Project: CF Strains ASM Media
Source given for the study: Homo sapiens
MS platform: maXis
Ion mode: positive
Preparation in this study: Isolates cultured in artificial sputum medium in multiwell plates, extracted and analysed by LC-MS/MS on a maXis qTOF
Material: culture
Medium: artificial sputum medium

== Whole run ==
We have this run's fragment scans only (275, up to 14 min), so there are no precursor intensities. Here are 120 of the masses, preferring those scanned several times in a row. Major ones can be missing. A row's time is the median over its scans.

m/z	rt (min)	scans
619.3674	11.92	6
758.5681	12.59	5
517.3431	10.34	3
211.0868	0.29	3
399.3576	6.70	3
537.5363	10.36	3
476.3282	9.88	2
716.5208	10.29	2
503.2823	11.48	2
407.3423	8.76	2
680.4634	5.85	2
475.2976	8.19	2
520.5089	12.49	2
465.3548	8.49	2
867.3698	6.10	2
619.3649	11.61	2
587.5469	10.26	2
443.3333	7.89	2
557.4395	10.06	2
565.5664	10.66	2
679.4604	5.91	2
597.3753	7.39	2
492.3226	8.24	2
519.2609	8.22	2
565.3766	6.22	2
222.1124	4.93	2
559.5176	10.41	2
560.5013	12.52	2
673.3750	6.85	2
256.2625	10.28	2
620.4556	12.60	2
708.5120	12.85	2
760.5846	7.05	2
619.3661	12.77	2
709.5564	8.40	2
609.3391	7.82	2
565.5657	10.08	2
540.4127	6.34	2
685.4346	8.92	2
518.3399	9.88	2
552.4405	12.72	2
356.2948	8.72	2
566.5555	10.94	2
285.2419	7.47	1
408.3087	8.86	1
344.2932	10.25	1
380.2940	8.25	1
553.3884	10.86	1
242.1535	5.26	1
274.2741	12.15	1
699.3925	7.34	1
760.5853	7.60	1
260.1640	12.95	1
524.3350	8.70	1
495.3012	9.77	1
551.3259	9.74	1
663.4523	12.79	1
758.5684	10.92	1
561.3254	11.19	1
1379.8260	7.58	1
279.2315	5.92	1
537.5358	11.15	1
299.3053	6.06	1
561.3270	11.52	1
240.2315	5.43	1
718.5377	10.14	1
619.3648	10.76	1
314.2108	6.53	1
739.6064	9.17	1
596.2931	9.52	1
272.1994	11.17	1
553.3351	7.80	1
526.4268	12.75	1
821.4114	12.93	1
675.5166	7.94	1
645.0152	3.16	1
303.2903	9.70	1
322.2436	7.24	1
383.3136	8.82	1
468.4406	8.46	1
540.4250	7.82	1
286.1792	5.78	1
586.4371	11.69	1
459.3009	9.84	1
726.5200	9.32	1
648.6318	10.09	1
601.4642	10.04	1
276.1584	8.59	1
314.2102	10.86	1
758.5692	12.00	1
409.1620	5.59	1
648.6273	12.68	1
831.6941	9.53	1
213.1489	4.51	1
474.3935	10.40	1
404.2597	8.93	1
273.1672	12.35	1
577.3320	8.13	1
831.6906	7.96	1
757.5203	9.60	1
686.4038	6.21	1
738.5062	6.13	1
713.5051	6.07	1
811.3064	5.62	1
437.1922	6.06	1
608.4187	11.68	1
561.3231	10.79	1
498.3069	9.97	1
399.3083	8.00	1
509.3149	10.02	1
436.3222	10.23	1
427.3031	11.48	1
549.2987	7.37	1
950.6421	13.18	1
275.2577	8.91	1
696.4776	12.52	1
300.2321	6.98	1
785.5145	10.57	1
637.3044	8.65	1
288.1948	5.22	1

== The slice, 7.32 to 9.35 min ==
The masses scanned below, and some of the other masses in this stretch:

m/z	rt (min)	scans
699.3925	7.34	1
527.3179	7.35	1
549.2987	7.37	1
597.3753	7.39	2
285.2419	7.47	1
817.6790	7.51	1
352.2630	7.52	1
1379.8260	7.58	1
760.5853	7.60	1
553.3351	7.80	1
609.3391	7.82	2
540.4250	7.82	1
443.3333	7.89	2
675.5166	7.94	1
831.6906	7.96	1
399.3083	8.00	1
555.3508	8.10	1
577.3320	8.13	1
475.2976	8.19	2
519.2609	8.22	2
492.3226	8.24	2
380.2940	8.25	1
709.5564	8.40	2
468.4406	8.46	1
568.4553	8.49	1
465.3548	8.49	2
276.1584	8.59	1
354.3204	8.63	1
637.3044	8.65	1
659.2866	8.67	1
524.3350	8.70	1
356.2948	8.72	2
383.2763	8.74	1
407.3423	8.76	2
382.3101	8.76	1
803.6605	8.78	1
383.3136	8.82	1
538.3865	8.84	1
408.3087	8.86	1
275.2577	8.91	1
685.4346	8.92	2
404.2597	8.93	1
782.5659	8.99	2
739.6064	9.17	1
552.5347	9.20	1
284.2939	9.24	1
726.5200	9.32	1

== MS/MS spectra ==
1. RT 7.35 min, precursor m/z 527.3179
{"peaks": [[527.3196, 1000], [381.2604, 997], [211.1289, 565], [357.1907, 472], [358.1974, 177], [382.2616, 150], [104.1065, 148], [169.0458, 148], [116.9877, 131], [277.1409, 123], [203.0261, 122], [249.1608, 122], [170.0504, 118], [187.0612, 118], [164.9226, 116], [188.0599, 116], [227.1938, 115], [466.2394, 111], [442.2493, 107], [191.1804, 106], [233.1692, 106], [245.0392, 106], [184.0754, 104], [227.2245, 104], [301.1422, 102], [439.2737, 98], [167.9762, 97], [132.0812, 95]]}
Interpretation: [M+Na]+ of C26H48O9; a weak lead is Rha-C10-C10, CCCCCCCC(CC(=O)O)OC(=O)CC(CCCCCCC)OC1OC(C)C(O)C(O)C1O or something close to it.
Annotated peaks:
  527.3196 C26H48NaO9+ precursor
  381.2604 C20H38NaO5+
  277.1409 C14H22NaO4+
  211.1289 C10H20NaO3+
  191.1804 C14H23+
  187.0612 C8H11O5+
  169.0458 C6H10NaO4+

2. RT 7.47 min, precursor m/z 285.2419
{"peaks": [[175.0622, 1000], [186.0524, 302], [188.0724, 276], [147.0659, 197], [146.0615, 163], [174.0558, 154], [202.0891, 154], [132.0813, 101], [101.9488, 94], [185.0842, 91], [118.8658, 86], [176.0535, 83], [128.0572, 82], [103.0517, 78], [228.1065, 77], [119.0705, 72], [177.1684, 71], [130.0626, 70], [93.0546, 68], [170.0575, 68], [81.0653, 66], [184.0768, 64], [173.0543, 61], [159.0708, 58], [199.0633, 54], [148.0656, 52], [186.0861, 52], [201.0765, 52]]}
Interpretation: By mass alone: 119.0705 C5H11O3+, 93.0546 C3H9O3+.

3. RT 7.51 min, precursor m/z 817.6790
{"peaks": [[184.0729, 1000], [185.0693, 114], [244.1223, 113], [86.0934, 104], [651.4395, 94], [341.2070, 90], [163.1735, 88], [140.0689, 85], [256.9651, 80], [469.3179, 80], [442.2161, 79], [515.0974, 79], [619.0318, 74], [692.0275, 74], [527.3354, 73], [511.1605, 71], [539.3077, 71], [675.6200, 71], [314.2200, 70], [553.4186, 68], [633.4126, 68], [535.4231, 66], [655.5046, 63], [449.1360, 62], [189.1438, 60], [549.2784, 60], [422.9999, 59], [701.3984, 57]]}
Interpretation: Probably PC O-38:2, C46H90NO7P, as [M+NH4]+.
Annotated peaks:
  553.4186 C29H62O7P+
  535.4231 C28H60N2O5P+
  185.0693 C4H14N2O4P+
  184.0729 C5H15NO4P+

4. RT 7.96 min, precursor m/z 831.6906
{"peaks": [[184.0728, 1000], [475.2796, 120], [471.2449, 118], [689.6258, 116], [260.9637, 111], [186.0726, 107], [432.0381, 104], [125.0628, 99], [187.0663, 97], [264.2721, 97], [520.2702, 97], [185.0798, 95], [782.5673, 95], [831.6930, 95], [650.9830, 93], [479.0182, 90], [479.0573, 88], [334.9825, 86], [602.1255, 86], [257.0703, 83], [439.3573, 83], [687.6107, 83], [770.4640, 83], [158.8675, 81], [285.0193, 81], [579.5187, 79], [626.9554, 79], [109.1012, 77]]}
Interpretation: Best ion formula, uncertain: C47H96N2O7P+. This scan alone may not settle the call.
Annotated peaks:
  831.6930 C47H96N2O7P+ precursor
  579.5187 C32H72N2O4P+
  185.0798 C9H13O4+
  184.0728 C5H15NO4P+
  109.1012 C8H13+

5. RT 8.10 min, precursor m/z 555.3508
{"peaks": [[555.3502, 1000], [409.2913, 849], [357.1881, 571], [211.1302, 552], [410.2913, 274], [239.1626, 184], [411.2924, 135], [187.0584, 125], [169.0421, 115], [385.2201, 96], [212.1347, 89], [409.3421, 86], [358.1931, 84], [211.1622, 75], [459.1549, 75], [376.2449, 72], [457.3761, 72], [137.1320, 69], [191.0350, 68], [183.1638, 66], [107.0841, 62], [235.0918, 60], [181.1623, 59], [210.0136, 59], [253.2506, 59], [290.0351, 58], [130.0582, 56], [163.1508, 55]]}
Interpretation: [M+Na]+ of C28H52O9; a weak lead is CCCCCCCCCC(CC(=O)O)OC(=O)CC(CCCCCCC)OC1OC(C)C(O)C(O)C1O or something close to it. Likely class: Fatty Acyls.
Annotated peaks:
  555.3502 C28H52NaO9+ precursor
  409.2913 C22H42NaO5+
  253.2506 C17H33O+
  211.1302 C10H20NaO3+
  191.0350 C10H7O4+
  187.0584 C6H12NaO5+
  137.1320 C10H17+
Chance of each structure for C28H52O9 [M+Na]+:
  0.40 CCCCCCCCCC(CC(=O)O)OC(=O)CC(CCCCCCC)OC1OC(C)C(O)C(O)C1O
  0.15 CCCCCCCCCC(CC(=O)OC(CCCCCCC)CC(=O)O)OC1OC(C)C(O)C(O)C1O
  0.45 something else

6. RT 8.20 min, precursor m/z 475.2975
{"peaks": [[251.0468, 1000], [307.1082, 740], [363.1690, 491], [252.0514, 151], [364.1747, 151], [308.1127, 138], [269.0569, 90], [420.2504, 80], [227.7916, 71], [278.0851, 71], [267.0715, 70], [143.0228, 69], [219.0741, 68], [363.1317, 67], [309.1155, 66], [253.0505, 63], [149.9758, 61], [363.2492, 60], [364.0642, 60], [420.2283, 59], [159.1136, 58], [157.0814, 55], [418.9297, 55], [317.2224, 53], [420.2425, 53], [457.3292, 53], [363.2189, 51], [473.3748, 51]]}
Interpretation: Ion C28H44O4P+, likely [M+H]+ of C28H43O4P; structure open. This scan alone may not settle the call.
Annotated peaks:
  363.1690 C20H28O4P+
  317.2224 C17H34O3P+
  307.1082 C16H20O4P+
  251.0468 C12H12O4P+
Chance of each structure for C28H43O4P [M+H]+:
  0.15 bis(4-tert-butylphenyl) 2-ethylhexyl phosphate, CCCCC(CC)COP(=O)(Oc1ccc(C(C)(C)C)cc1)Oc1ccc(C(C)(C)C)cc1
  0.13 CC(C)(C)CC(C)(C)c1ccc(OP(=O)(O)Oc2ccc(C(C)(C)CC(C)(C)C)cc2)cc1
  0.04 bis(2,4-ditert-butylphenyl) hydrogen phosphate, CC(C)(C)c1ccc(OP(=O)(O)Oc2ccc(C(C)(C)C)cc2C(C)(C)C)c(C(C)(C)C)c1
  0.68 something else

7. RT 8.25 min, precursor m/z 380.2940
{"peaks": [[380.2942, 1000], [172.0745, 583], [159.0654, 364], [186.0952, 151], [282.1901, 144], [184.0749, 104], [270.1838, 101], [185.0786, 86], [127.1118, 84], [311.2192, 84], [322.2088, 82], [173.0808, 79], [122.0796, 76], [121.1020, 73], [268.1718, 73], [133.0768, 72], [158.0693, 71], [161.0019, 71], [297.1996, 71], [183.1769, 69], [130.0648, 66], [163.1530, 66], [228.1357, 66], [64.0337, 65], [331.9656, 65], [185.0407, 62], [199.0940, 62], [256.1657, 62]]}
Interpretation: Best ion formula, uncertain: C26H38NO+. This scan alone may not settle the call.

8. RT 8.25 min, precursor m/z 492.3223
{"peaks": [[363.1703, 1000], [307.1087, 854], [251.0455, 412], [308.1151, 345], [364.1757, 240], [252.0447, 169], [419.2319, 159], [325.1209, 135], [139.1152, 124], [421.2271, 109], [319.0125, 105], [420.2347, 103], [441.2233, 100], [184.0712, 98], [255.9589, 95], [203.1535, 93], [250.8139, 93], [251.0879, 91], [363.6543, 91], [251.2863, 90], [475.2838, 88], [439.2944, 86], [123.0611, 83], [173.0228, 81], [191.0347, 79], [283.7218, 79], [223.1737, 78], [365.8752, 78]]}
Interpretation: Elutes with scan 6, and together they fit one molecule, C28H43O4P, as [M+H]+ there and [M+NH4]+ here. Without that clue: Best ion formula, uncertain: C30H42N3O3+. This scan alone may not settle the call.
Annotated peaks:
  439.2944 C27H39N2O3+ loss of C3H3N
  419.2319 C26H31N2O3+ loss of C4H11N
  363.1703 C22H23N2O3+
  307.1087 C18H15N2O3+
  203.1535 C13H19N2+
  184.0712 C7H10N3O3+

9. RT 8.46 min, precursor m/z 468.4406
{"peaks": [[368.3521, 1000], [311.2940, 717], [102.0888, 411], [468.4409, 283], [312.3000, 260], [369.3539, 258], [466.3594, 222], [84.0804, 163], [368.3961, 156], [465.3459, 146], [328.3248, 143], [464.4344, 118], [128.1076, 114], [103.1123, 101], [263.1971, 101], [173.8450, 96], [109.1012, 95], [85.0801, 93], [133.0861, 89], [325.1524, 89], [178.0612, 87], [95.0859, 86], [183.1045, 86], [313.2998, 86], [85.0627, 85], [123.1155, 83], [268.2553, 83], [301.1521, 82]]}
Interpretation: Best ion formula, uncertain: C29H58NO3+.
Annotated peaks:
  468.4409 C29H58NO3+ precursor
  368.3521 C23H46NO2+
  311.2940 C20H39O2+
  128.1076 C7H14NO+
  123.1155 C9H15+
  109.1012 C8H13+
  103.1123 C6H15O+
  95.0859 C7H11+
  84.0804 C5H10N+
Chance of each structure for C29H57NO3 [M+H]+:
  0.19 CCCCCCCCCCCCCCCCCC(=O)OCCN1C(C)(C)CC(O)CC1(C)C
  0.81 something else

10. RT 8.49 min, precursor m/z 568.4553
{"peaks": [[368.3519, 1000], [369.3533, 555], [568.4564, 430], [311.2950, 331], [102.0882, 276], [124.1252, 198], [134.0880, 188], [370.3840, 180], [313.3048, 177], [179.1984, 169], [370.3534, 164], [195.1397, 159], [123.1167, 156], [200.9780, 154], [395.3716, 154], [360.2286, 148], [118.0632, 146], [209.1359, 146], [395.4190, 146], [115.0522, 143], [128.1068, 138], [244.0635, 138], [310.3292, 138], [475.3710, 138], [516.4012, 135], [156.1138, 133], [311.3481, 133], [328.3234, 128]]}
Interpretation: Best ion formula, uncertain: C33H62NO6+. This scan alone may not settle the call.

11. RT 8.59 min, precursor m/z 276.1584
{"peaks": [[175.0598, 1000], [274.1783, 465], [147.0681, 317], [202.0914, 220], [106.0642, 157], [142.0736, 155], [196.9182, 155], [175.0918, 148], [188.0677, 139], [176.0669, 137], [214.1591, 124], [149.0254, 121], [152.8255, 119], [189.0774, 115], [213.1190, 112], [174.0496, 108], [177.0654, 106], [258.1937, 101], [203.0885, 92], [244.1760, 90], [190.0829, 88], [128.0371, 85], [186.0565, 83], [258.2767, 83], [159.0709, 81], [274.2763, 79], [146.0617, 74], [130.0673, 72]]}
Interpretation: Ion C16H22NO3+, likely [M+H]+ of C16H21NO3; structure open. Some main peaks are unassigned, so the spectrum may be mixed.

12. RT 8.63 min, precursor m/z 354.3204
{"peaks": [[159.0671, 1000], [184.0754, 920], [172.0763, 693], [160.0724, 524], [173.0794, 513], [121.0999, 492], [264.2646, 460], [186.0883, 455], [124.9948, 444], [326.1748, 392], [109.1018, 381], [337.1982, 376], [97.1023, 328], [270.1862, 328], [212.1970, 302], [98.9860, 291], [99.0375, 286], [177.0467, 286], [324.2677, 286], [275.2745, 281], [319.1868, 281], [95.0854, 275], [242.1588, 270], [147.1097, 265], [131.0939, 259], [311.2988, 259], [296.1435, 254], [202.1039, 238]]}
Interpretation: By mass alone: 109.1018 C8H13+, 97.1023 C7H13+, 95.0854 C7H11+.

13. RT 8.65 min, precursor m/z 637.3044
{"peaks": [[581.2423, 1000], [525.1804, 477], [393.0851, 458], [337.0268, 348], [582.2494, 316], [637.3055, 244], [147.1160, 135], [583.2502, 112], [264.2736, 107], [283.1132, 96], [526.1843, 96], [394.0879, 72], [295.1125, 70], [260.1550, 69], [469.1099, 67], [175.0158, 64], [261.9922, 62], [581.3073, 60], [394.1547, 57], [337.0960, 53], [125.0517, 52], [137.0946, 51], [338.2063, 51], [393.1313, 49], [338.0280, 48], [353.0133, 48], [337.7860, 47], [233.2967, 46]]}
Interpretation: Best ion formula, uncertain: C33H51O8P2+.
Annotated peaks:
  637.3055 C33H51O8P2+ precursor
  581.2423 C29H43O8P2+ loss of C4H8
  525.1804 C25H35O8P2+
  393.0851 C15H23O8P2+
  337.0960 C13H23O6P2+
  295.1125 C22H15O+
  283.1132 C21H15O+
  175.0158 C6H8O4P+
  147.1160 C11H15+
Chance of each structure for C33H50O8P2 [M+H]+:
  0.47 CC(C)(C)c1ccc(OP2(=O)OCC3(CO2)COP(=O)(Oc2ccc(C(C)(C)C)cc2C(C)(C)C)OC3)c(C(C)(C)C)c1
  0.53 something else

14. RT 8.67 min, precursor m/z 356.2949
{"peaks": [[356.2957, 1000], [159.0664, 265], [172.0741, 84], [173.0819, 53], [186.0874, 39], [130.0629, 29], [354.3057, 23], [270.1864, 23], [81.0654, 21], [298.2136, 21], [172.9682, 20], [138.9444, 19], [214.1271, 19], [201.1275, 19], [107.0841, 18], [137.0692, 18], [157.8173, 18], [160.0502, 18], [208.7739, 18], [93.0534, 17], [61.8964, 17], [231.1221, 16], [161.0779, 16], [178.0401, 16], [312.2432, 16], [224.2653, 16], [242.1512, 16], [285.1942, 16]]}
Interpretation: Best ion formula, uncertain: C24H38NO+. This scan alone may not settle the call.

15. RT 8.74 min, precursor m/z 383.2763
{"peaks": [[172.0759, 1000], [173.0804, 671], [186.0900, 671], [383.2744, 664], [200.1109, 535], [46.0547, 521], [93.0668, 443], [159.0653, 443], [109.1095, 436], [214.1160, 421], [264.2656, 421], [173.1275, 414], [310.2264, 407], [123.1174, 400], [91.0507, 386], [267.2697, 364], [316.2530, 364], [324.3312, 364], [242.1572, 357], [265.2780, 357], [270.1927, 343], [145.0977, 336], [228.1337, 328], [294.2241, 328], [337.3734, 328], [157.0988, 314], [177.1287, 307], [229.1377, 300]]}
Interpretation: By mass alone: 123.1174 C9H15+.

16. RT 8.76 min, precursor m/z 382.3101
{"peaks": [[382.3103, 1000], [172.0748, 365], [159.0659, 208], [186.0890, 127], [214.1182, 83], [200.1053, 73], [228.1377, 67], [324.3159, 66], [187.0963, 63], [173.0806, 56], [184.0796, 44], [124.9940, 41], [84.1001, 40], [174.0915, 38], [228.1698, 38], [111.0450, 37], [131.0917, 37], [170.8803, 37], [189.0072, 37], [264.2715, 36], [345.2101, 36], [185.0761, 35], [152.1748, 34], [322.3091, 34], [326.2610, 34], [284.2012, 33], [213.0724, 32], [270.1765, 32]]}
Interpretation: Best ion formula, uncertain: C26H40NO+.

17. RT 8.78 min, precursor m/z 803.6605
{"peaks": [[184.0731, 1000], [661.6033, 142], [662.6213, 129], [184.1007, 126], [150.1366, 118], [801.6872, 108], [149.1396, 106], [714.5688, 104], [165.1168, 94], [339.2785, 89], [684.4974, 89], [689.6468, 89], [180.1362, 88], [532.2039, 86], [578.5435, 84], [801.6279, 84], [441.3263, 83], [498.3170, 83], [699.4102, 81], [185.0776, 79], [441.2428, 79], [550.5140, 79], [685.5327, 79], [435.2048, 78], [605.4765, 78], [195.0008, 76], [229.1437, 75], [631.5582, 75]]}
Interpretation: Best ion formula, uncertain: C45H92N2O7P+.
Annotated peaks:
  662.6213 C39H85NO4P+
  229.1437 C12H21O4+
  184.0731 C5H15NO4P+

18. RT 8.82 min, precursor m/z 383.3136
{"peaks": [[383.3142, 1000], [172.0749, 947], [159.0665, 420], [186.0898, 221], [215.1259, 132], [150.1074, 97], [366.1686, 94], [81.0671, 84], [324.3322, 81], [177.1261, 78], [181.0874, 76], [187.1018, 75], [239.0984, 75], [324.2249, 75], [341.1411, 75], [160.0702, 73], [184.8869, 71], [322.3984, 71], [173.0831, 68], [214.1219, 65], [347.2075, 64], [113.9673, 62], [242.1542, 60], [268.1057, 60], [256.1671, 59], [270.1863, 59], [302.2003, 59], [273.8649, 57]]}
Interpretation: Best ion formula, uncertain: C26H40NO+. The selected precursor is its M+1 isotope peak.

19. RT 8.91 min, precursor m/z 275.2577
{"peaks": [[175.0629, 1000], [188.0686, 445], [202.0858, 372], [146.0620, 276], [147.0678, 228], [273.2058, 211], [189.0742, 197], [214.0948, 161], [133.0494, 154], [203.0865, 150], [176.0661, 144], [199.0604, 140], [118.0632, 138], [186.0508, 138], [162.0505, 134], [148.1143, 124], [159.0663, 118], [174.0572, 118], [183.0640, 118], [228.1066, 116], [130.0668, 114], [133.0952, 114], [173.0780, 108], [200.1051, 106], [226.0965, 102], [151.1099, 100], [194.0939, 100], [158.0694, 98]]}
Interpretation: Best ion formula, uncertain: C16H35O3+. This ion alone may not settle the call. Some main peaks are unassigned, so the spectrum may be mixed.

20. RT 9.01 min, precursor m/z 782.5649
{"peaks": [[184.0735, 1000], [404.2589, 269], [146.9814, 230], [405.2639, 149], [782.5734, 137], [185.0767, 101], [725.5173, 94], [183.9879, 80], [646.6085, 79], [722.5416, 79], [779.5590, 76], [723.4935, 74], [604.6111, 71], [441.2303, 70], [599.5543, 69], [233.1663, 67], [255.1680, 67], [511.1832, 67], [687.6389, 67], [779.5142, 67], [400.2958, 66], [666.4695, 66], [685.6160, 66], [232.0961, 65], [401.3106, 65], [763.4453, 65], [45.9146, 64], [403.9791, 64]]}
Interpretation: Ion C44H81NO8P+, likely [M+H]+ of C44H80NO8P; structure open.
Annotated peaks:
  782.5734 C44H81NO8P+ precursor
  725.5173 C41H74O8P+ loss of C3H7N
  723.4935 C41H72O8P+ loss of C3H9N
  666.4695 C41H65NO4P+
  599.5543 C37H76O3P+
  405.2639 C24H37O5+
  400.2958 C22H43NO3P+
  184.0735 C5H15NO4P+

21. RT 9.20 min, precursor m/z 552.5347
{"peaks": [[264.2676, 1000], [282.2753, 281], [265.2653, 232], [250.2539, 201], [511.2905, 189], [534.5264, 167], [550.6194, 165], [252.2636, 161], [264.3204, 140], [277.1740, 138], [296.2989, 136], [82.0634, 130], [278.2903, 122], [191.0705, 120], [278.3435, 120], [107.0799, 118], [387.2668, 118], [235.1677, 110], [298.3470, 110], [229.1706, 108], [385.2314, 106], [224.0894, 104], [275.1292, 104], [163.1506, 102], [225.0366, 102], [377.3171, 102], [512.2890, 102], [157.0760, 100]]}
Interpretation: Ion C35H70NO3+, likely [M+H]+ of C35H69NO3; structure open. Some main peaks are unassigned, so the spectrum may be mixed.

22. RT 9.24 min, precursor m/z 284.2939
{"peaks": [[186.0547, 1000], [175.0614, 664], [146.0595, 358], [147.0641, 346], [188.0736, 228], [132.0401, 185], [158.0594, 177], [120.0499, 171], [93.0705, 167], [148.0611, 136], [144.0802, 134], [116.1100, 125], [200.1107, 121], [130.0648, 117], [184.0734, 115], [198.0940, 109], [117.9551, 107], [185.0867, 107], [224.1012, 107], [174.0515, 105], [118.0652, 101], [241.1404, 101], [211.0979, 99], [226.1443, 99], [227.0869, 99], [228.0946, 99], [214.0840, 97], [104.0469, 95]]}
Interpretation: Best ion formula, uncertain: C18H38NO+. This scan alone may not settle the call. Some main peaks are unassigned, so the spectrum may be mixed.

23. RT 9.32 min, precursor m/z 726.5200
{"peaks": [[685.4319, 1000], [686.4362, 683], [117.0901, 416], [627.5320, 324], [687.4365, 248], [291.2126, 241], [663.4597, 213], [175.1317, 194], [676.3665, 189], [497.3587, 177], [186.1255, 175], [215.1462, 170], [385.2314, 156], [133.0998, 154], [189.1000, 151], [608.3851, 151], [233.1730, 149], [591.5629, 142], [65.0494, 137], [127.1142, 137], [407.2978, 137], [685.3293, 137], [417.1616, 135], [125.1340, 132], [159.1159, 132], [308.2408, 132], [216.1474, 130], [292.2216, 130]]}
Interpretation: Best ion formula, uncertain: C39H78KNO6P+. This ion alone may not settle the call.

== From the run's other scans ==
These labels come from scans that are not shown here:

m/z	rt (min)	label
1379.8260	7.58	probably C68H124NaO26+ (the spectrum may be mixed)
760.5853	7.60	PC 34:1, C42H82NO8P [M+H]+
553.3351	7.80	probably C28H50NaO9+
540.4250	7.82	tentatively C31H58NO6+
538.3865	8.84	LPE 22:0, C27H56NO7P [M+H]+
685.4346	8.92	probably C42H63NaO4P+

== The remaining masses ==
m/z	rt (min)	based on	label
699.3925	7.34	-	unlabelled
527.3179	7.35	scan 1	tentatively Rha-C10-C10 or an isomer, C26H48O9 [M+Na]+
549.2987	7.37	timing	probably [M+2Na-H]+ of the molecule that gives 527.3179 (tentatively Rha-C10-C10 or an isomer)
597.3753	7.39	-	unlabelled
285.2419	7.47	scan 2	unlabelled
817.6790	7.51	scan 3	likely PC O-38:2, C46H90NO7P [M+NH4]+
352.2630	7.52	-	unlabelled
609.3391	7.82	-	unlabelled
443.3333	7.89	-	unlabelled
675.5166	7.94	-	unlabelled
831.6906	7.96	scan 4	tentatively C47H96N2O7P+
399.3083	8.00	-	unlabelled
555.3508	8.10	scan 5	tentatively CCCCCCCCCC(CC(=O)O)OC(=O)CC(CCCCCCC)OC1OC(C)C(O)C(O)C1O or an isomer, C28H52O9 [M+Na]+
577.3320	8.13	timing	probably [M+2Na-H]+ of the molecule that gives 555.3508 (C28H52O9)
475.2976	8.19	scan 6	probably C28H43O4P [M+H]+
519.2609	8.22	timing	probably [M+2Na-H]+ of the molecule that gives 475.2976 (C28H43O4P)
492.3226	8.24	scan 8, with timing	tentatively C30H42N3O3+, though it may just be [M+NH4]+ of the molecule that gives 475.2976 (C28H43O4P)
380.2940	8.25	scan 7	tentatively C26H38NO+
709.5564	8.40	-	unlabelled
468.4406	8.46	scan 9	tentatively C29H58NO3+
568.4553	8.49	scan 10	tentatively C33H62NO6+
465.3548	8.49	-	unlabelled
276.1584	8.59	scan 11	probably C16H21NO3 [M+H]+ (the spectrum may be mixed)
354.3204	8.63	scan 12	unlabelled
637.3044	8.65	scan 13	tentatively C33H51O8P2+
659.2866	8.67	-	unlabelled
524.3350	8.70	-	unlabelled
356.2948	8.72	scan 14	tentatively C24H38NO+
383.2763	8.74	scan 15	unlabelled
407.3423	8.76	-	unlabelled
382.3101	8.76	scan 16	tentatively C26H40NO+
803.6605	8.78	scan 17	tentatively C45H92N2O7P+
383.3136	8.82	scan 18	perhaps an isotope peak of C26H40NO+
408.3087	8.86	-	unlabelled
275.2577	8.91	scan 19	tentatively C16H35O3+ (the spectrum may be mixed)
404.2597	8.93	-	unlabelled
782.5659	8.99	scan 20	probably C44H80NO8P [M+H]+
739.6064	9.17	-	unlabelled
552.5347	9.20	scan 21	probably C35H69NO3 [M+H]+ (the spectrum may be mixed)
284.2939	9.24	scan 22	tentatively C18H38NO+ (the spectrum may be mixed)
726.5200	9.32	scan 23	tentatively C39H78KNO6P+

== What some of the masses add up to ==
- At 7.35 min, 2 masses probably come from one molecule, tentatively Rha-C10-C10 or an isomer (C26H48O9): 527.3179 [M+Na]+ and 549.2987 [M+2Na-H]+.
- At 8.10 min, 2 masses probably come from one molecule, tentatively CCCCCCCCCC(CC(=O)O)OC(=O)CC(CCCCCCC)OC1OC(C)C(O)C(O)C1O or an isomer (C28H52O9): 555.3508 [M+Na]+ and 577.3320 [M+2Na-H]+.
- At 8.19 min, 2 masses probably come from one molecule, C28H43O4P: 475.2976 [M+H]+ and 519.2609 [M+2Na-H]+.